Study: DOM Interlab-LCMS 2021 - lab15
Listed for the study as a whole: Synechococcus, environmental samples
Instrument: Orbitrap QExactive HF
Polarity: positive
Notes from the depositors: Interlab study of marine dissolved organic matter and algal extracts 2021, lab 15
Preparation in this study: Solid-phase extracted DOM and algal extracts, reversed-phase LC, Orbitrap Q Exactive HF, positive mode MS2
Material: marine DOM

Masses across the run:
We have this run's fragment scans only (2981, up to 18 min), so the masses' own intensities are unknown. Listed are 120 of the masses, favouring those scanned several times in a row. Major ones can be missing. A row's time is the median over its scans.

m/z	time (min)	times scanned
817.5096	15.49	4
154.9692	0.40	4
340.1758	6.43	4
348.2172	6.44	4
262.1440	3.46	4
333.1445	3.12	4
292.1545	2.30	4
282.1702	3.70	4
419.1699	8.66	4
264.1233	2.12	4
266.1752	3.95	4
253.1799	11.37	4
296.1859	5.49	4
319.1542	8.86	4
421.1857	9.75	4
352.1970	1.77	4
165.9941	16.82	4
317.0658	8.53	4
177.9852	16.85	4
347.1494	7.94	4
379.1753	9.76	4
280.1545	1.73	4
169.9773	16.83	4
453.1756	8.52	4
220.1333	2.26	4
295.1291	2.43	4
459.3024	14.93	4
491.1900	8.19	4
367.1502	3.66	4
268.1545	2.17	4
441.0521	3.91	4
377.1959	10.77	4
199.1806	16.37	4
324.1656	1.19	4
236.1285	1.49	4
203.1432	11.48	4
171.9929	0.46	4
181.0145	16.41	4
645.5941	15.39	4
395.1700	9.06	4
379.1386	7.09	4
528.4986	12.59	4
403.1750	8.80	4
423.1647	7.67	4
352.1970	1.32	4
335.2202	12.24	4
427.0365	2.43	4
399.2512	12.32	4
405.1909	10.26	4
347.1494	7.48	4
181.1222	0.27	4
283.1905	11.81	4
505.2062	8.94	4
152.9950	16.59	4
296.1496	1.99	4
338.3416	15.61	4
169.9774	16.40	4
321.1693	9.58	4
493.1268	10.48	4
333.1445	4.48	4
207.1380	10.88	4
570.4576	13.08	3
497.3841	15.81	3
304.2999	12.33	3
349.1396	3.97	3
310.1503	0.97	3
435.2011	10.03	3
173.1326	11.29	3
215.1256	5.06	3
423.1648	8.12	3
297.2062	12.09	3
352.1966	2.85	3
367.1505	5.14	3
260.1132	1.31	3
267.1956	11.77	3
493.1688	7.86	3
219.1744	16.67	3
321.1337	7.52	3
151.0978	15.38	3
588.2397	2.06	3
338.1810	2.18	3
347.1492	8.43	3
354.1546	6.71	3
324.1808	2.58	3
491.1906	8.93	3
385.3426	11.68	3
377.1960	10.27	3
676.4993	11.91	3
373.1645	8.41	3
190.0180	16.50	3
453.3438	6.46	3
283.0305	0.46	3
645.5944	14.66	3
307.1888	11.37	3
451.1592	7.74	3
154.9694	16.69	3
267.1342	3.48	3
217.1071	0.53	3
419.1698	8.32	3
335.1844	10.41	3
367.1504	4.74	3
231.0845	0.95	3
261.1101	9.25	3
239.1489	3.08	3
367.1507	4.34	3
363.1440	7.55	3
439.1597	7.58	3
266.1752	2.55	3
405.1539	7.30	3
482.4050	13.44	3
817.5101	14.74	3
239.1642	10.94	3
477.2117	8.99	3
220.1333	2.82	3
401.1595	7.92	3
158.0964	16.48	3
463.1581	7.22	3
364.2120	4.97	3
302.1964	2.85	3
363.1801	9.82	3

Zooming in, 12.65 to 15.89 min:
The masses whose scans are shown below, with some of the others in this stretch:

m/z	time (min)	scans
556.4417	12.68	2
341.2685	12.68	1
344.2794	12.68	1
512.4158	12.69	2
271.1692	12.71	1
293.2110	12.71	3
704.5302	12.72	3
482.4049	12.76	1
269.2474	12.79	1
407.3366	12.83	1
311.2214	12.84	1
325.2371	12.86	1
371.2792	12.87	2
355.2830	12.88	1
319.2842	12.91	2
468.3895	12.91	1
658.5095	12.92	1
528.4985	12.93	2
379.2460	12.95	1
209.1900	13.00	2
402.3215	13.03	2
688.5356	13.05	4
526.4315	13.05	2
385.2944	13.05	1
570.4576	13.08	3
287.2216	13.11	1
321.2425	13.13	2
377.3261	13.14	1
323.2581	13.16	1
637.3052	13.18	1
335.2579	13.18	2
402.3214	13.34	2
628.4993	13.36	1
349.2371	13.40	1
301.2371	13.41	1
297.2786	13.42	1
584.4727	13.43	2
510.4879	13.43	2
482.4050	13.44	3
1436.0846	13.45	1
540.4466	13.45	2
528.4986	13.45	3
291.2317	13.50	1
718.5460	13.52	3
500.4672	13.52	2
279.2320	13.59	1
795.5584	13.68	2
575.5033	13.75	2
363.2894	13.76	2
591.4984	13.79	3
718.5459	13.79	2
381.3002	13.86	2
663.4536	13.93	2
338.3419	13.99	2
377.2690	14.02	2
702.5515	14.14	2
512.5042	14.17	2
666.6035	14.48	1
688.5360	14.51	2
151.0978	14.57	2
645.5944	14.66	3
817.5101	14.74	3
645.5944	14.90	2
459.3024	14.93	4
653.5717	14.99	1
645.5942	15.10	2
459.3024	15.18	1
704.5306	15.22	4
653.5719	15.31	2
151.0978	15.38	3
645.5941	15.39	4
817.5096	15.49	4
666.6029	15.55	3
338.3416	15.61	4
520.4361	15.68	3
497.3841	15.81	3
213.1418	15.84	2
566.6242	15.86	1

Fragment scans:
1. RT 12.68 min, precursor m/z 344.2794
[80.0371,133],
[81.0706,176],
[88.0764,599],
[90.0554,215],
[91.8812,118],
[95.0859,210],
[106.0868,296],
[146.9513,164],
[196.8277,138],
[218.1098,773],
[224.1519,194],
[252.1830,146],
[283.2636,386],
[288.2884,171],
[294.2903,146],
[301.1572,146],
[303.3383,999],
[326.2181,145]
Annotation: Small ions: 106.0868 C4H12NO2+, 95.0859 C7H11+, 90.0554 C3H8NO2+, 88.0764 C4H10NO+, 81.0706 C6H9+.

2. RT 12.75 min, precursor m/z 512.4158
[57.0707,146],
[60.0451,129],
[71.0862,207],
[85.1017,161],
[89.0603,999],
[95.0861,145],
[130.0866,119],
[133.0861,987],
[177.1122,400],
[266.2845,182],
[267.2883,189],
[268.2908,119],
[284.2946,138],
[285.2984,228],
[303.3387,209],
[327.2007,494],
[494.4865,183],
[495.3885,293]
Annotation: Ion C26H58NO8+, likely [M+NH4]+ of C26H54O8; structure open. (p = 0.78). Class: Organooxygen compounds.
Structure candidates for C26H54O8 [M+NH4]+, most likely first:
- Dodecylheptaglycol, CCCCCCCCCCCCOCCOCCOCCOCCOCCOCCOCCO (38%)
- CCCCCCCCCCCCC(O)COCCOCCOCCOCCOCCOCCO (3%)
- something else (59%)

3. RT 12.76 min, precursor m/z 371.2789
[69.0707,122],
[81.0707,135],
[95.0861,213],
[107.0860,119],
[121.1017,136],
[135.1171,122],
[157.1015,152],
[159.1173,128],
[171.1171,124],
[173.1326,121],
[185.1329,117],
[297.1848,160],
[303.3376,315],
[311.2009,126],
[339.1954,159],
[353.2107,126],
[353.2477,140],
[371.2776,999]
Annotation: Small ions: 159.1173 C12H15+, 157.1015 C12H13+, 121.1017 C9H13+, 95.0861 C7H11+, 81.0707 C6H9+.

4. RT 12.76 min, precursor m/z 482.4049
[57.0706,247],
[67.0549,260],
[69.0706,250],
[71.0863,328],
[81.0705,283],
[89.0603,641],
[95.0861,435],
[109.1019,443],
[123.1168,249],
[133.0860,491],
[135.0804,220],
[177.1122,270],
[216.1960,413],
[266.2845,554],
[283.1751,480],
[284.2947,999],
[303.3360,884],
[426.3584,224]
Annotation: Best ion formula, uncertain: C25H56NO7+. This spectrum alone may not be enough to confirm it. (p = 0.69)

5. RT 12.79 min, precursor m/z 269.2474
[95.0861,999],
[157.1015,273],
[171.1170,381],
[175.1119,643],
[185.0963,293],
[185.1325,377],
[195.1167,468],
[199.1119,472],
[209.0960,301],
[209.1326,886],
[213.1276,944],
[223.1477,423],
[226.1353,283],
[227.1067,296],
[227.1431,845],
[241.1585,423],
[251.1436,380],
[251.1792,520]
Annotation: Best ion formula, uncertain: C17H33O2+. This spectrum alone may not be enough to confirm it.

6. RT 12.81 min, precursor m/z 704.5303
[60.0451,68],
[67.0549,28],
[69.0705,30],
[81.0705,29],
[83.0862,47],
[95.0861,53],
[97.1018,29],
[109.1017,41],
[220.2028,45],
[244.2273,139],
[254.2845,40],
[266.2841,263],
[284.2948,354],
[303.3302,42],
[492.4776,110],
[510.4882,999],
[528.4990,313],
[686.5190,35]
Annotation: Losses from the precursor: C6H8O6 to 528.4990. [M+H]+ of C38H73NO10; a weak lead is Alpha-Galactouronosylceramide II, CCCCCCCCCCCCCCCC(O)C(COC1OC(C(=O)O)C(O)C(O)C1O)NC(=O)C(O)CCCCCCCCCCCC or something close to it. (p = 0.69) Class: Sphingolipids.

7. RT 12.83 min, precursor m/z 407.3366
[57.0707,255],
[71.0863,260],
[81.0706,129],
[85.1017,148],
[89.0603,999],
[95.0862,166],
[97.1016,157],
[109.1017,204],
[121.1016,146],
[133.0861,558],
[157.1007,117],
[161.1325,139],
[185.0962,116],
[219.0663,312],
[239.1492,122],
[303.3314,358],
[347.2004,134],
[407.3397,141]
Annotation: [M+H]+ of C22H46O6; probably Laureth-5, CCCCCCCCCCCCOCCOCCOCCOCCOCCO or a near isomer. (p = 0.81). Class: Organooxygen compounds.
Structure candidates for C22H46O6 [M+H]+, most likely first:
- Laureth-5, CCCCCCCCCCCCOCCOCCOCCOCCOCCO (50%)
- CCCCCCCC(C)CCCOCCOCCOCCOCCOCCO (4%)
- CCCCCCCCC(C)CCOCCOCCOCCOCCOCCO (4%)
- something else (42%)

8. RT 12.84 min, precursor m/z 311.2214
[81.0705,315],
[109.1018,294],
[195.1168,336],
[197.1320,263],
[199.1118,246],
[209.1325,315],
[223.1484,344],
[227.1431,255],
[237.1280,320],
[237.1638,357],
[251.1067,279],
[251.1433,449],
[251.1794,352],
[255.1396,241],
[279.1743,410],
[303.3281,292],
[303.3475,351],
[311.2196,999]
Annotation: Best ion formula, uncertain: C18H31O4+. A better scan would help confirm this.

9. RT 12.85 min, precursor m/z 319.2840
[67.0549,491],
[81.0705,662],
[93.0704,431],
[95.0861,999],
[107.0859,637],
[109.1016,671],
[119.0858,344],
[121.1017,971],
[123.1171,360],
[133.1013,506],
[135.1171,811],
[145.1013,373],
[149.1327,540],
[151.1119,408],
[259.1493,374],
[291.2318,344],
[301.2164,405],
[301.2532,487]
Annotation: Ion C18H39O4+, likely [M+H]+ of C18H38O4; structure open. A better scan would help confirm this. (p = 0.77)

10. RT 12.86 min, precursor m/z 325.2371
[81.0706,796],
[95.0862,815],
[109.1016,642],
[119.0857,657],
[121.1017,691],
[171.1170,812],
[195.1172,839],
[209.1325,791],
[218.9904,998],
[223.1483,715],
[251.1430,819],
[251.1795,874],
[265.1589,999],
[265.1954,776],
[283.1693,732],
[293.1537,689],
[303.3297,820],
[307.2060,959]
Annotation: Best ion formula, uncertain: C19H33O4+. A better scan would help confirm this.

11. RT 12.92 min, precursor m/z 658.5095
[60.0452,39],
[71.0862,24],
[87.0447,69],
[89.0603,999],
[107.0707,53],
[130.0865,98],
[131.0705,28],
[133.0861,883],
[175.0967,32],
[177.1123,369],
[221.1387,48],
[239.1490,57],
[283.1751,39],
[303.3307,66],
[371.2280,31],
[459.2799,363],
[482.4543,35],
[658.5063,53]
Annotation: Ion C33H72NO11+, likely [M+NH4]+ of C33H68O11; structure open. (p = 0.76). Class: Organooxygen compounds.
Structure candidates for C33H68O11 [M+NH4]+, most likely first:
- C13-Alcohol-10-ethoxylate, CCCCCCCCCCCCCOCCOCCOCCOCCOCCOCCOCCOCCOCCOCCO (23%)
- CCCCCCCCCCCC(C)OCCOCCOCCOCCOCCOCCOCCOCCOCCOCCO (20%)
- CC(C)CCCCCCCCCCOCCOCCOCCOCCOCCOCCOCCOCCOCCOCCO (5%)
- something else (52%)

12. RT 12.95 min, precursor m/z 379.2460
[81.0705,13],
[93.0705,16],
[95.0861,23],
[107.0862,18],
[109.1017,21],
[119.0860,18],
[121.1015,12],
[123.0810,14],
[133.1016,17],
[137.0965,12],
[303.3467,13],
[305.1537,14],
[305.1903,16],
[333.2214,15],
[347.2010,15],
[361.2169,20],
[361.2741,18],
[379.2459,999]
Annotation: Best ion formula, uncertain: C20H36NaO5+. (p = 0.66)

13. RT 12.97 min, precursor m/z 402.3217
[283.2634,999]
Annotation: Best ion formula, uncertain: C22H44NO5+. (p = 0.69)

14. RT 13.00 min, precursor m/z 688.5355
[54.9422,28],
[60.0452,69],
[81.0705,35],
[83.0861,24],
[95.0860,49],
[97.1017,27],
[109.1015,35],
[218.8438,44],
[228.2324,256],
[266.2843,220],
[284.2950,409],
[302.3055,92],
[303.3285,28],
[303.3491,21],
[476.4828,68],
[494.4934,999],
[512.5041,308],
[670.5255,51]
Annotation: Losses from the precursor: C6H8O6 to 512.5041. [M+H]+ of C38H73NO9; probably alpha-glucuronyl ceramide, CCCCCCCCCCCCCCCC(O)C(COC1OC(C(=O)O)C(O)C(O)C1O)NC(=O)CCCCCCCCCCCCC or a near isomer. (p = 0.75) Class: Sphingolipids.

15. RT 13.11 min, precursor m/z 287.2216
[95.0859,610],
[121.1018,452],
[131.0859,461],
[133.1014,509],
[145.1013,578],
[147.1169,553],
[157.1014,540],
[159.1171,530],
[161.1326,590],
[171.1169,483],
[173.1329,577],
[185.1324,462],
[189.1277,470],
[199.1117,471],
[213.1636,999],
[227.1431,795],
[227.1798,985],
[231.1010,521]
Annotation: Best ion formula, uncertain: C16H31O4+.

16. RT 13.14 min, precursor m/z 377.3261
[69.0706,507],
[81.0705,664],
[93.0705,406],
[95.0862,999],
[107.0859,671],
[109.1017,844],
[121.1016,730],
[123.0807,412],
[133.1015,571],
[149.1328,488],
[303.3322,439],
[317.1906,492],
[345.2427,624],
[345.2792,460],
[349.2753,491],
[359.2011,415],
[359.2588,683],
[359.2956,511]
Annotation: Best ion formula, uncertain: C21H45O5+. This spectrum alone may not be enough to confirm it. (p = 0.59).
Structure candidates for C21H44O5 [M+H]+, most likely first:
- 2-[2-[2-(2-tridecoxyethoxy)ethoxy]ethoxy]ethanol, CCCCCCCCCCCCCOCCOCCOCCOCCO (24%)
- 2-[2-[2-[2-(11-methyldodecoxy)ethoxy]ethoxy]ethoxy]ethanol, CC(C)CCCCCCCCCCOCCOCCOCCOCCO (3%)
- something else (73%)

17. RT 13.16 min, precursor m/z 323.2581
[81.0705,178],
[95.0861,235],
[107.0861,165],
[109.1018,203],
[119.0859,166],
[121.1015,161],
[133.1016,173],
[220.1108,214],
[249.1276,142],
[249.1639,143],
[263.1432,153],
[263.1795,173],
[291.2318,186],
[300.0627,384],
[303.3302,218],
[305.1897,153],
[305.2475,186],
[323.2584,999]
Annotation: Losses from the precursor: H2O to 305.2475, CH4O to 291.2318. Composition C20H35O3+; not identified further.

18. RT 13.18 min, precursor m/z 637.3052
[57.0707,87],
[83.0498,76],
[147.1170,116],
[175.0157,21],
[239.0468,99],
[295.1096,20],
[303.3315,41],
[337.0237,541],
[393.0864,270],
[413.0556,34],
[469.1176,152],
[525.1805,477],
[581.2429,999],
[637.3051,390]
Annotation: Losses from the precursor: C4H8 to 581.2429. Tentatively CC(C)(C)c1ccc(OP2(=O)OCC3(CO2)COP(=O)(Oc2ccc(C(C)(C)C)cc2C(C)(C)C)OC3)c(C(C)(C)C)c1 (C33H50O8P2, [M+H]+). (p = 0.65).
Structure candidates for C33H50O8P2 [M+H]+, most likely first:
- CC(C)(C)c1ccc(OP2(=O)OCC3(CO2)COP(=O)(Oc2ccc(C(C)(C)C)cc2C(C)(C)C)OC3)c(C(C)(C)C)c1 (65%)
- something else (35%)

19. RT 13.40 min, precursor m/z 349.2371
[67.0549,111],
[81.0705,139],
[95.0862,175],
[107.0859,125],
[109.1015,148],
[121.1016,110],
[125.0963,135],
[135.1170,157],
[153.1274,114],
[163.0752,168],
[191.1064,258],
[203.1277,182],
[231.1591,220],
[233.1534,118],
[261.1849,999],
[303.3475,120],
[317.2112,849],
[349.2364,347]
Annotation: Losses from the precursor: CH4O to 317.2112. Ion C21H33O4+, likely [M+H]+ of C21H32O4; structure open. (p = 0.87)

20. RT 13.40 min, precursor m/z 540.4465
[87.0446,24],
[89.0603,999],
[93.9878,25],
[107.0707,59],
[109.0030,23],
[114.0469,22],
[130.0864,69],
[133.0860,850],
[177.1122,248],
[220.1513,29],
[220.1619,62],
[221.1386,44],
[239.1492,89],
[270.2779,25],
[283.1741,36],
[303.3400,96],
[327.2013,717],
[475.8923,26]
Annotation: [M+NH4]+ of C28H58O8; a weak lead is CCCCCCCCCCCCCCOCCOCCOCCOCCOCCOCCOCCO or something close to it. (p = 0.59) Class: Organooxygen compounds.

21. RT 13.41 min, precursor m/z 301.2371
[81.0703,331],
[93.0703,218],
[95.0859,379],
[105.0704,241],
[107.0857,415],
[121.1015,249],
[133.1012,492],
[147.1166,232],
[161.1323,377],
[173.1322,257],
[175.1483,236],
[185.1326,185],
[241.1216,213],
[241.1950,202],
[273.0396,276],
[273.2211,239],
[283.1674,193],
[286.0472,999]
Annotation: Small ions: 95.0859 C7H11+, 93.0703 C7H9+, 81.0703 C6H9+.

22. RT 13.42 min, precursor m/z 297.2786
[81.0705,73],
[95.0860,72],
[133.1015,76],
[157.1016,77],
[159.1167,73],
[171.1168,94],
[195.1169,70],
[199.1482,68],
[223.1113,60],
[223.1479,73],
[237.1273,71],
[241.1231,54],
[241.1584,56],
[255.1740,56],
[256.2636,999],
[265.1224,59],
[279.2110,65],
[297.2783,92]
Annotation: Best ion formula, uncertain: C19H37O2+. A better scan would help confirm this.

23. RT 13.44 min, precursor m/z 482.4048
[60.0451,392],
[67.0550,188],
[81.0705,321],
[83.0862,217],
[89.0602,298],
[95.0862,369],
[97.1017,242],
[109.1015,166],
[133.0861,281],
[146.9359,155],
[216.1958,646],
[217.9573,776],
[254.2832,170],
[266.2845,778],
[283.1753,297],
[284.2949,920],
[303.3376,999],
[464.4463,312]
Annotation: Best ion formula, uncertain: C25H56NO7+. This spectrum alone may not be enough to confirm it.

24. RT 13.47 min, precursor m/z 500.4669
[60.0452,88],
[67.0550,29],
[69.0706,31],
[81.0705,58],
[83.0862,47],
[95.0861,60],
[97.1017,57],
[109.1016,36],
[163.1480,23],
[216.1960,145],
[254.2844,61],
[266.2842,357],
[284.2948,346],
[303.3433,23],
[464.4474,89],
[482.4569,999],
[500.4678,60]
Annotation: Losses from the precursor: H2O to 482.4569. A weak lead: Cer 30:0;O3, C30H61NO4, [M+H]+. (p = 0.53)

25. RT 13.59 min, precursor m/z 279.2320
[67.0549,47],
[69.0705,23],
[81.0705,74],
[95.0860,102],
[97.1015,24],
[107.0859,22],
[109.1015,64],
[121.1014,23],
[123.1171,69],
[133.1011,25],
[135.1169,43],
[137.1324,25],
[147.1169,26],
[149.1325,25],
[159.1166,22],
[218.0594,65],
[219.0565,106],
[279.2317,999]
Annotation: Composition C18H31O2+; not identified further. (p = 0.99)

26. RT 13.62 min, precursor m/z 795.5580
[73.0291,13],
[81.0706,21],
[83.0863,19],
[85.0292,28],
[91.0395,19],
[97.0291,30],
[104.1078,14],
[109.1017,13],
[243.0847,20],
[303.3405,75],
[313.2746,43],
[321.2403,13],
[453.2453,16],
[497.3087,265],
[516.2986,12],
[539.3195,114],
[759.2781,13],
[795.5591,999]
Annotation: Ion C43H80NaO11+, likely [M+Na]+ of C43H80O11; structure open. (p = 0.89)

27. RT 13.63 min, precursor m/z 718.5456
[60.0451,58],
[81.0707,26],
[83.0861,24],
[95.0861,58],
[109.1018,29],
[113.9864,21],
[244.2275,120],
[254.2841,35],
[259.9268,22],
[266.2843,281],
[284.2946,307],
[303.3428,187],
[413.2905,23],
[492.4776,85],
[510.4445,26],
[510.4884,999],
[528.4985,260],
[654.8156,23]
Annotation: Ion C39H76NO10+, likely [M+H]+ of C39H75NO10; structure open. (p = 0.92). Class: Sphingolipids.
Structure candidates for C39H75NO10 [M+H]+, most likely first:
- CCCCCCCCCCCCCCCC(O)C(COC1OC(C(=O)OC)C(O)C(O)C1O)NC(=O)C(O)CCCCCCCCCCCC (16%)
- something else (84%)

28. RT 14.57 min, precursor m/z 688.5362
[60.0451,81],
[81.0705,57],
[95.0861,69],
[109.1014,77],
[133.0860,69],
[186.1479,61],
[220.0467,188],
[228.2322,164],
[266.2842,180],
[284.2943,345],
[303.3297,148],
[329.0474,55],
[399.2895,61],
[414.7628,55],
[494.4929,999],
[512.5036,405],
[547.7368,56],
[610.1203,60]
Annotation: Losses from the precursor: C6H8O6 to 512.5036. [M+H]+ of C38H73NO9; probably alpha-glucuronyl ceramide, CCCCCCCCCCCCCCCC(O)C(COC1OC(C(=O)O)C(O)C(O)C1O)NC(=O)CCCCCCCCCCCCC or a near isomer. (p = 0.72) Class: Sphingolipids.

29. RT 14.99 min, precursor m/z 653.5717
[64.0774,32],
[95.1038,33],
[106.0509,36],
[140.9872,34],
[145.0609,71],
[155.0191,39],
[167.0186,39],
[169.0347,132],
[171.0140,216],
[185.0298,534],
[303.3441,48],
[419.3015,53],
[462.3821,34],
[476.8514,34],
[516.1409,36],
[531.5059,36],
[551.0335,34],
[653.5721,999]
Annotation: Small ions: 145.0609 C5H9N2O3+, 106.0509 C3H8NO3+.

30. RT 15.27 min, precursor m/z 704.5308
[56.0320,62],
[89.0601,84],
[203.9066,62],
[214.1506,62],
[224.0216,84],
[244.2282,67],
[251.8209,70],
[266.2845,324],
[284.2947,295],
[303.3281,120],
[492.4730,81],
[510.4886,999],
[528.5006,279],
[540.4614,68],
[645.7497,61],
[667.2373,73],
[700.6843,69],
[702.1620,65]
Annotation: Losses from the precursor: C6H8O6 to 528.5006. [M+H]+ of C38H73NO10; a weak lead is Alpha-Galactouronosylceramide II, CCCCCCCCCCCCCCCC(O)C(COC1OC(C(=O)O)C(O)C(O)C1O)NC(=O)C(O)CCCCCCCCCCCC or something close to it. (p = 0.67) Class: Sphingolipids.

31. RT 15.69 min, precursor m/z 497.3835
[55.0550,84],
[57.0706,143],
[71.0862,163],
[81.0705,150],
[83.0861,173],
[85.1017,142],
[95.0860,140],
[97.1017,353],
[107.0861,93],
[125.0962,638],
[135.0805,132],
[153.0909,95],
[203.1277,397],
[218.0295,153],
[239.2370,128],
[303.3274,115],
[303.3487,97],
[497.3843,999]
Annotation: Best ion formula, uncertain: C29H53O6+.

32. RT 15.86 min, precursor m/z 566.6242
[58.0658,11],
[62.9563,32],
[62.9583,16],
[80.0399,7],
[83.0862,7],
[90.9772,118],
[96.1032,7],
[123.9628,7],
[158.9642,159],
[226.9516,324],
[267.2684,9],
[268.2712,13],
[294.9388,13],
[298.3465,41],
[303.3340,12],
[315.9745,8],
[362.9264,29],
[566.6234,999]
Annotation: Reads as inorganic or metal-containing ion. (p = 0.65)

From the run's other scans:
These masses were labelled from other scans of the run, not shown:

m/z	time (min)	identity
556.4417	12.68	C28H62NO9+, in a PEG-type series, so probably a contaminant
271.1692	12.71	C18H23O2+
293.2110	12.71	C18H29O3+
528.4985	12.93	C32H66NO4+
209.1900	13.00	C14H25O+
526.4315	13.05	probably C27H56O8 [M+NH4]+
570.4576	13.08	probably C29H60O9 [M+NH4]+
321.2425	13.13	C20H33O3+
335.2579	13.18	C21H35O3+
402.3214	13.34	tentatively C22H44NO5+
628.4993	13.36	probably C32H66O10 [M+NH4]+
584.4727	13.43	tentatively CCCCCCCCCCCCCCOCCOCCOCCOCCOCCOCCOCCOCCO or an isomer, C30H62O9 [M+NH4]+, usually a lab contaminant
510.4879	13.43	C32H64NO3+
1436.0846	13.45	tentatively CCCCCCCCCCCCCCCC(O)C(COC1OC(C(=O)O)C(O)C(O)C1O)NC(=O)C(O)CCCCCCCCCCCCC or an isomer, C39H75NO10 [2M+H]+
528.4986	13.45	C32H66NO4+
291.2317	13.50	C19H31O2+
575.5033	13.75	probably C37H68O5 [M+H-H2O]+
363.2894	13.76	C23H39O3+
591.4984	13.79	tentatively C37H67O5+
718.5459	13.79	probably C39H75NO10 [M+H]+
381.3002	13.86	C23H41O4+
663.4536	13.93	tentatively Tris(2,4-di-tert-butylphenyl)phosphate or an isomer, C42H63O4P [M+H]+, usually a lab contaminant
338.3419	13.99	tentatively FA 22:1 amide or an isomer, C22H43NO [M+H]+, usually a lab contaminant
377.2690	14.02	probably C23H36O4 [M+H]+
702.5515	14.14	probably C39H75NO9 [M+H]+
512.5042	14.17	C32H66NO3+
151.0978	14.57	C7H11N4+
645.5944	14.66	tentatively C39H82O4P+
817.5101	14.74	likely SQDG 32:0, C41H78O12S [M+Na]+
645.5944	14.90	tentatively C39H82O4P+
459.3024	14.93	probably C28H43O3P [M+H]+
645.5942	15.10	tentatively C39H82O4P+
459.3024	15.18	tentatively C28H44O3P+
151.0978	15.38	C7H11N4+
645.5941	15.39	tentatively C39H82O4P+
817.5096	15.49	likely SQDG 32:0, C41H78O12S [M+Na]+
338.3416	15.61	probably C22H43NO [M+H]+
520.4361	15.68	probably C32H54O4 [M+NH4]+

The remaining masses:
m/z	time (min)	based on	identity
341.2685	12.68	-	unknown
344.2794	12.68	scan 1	unknown
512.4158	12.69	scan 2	probably C26H54O8 [M+NH4]+, in a PEG-type series, so probably a contaminant
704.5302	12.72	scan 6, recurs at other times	tentatively Alpha-Galactouronosylceramide II or an isomer, C38H73NO10 [M+H]+ (perhaps background, or a peak's tail)
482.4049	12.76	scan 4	tentatively C25H56NO7+
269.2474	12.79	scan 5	tentatively C17H33O2+
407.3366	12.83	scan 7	likely Laureth-5 or an isomer, C22H46O6 [M+H]+, usually a lab contaminant
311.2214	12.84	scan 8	tentatively C18H31O4+
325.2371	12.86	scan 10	tentatively C19H33O4+
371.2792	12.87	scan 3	unknown
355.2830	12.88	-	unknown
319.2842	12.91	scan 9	probably C18H38O4 [M+H]+
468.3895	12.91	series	likely a PEG-type polymer or detergent, one of a series 44.026 Da apart in neutral mass
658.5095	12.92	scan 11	probably C33H68O11 [M+NH4]+
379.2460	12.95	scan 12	tentatively C20H36NaO5+
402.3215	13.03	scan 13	tentatively C22H44NO5+
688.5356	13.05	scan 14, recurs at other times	likely alpha-glucuronyl ceramide or an isomer, C38H73NO9 [M+H]+ (perhaps background, or a peak's tail)
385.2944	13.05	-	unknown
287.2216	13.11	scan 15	tentatively C16H31O4+
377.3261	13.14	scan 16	tentatively C21H45O5+
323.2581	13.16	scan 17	probably C20H35O3+
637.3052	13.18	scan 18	tentatively CC(C)(C)c1ccc(OP2(=O)OCC3(CO2)COP(=O)(Oc2ccc(C(C)(C)C)cc2C(C)(C)C)OC3)c(C(C)(C)C)c1, C33H50O8P2 [M+H]+, usually a lab contaminant
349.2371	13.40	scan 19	probably C21H32O4 [M+H]+
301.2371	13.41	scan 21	unknown
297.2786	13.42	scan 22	tentatively C19H37O2+
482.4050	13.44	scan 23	tentatively C25H56NO7+
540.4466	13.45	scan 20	tentatively CCCCCCCCCCCCCCOCCOCCOCCOCCOCCOCCOCCO or an isomer, C28H58O8 [M+NH4]+, usually a lab contaminant
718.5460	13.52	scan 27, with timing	probably [M+H]+ of the molecule that gives 1436.0846 (C39H75NO10)
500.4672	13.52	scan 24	tentatively Cer 30:0;O3, C30H61NO4 [M+H]+
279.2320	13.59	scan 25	C18H31O2+
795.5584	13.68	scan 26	probably C43H80O11 [M+Na]+
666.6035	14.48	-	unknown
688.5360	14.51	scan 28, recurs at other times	likely alpha-glucuronyl ceramide or an isomer, C38H73NO9 [M+H]+ (perhaps background, or a peak's tail)
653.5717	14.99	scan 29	unknown
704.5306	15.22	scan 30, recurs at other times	tentatively Alpha-Galactouronosylceramide II or an isomer, C38H73NO10 [M+H]+ (perhaps background, or a peak's tail)
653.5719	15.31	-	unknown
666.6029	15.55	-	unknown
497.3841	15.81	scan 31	tentatively C29H53O6+
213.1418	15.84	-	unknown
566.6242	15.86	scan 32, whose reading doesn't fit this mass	unknown

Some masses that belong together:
- At 13.45 min, 2 masses probably come from one molecule, tentatively CCCCCCCCCCCCCCCC(O)C(COC1OC(C(=O)O)C(O)C(O)C1O)NC(=O)C(O)CCCCCCCCCCCCC or an isomer (C39H75NO10): 1436.0846 [2M+H]+ and 718.5460 [M+H]+.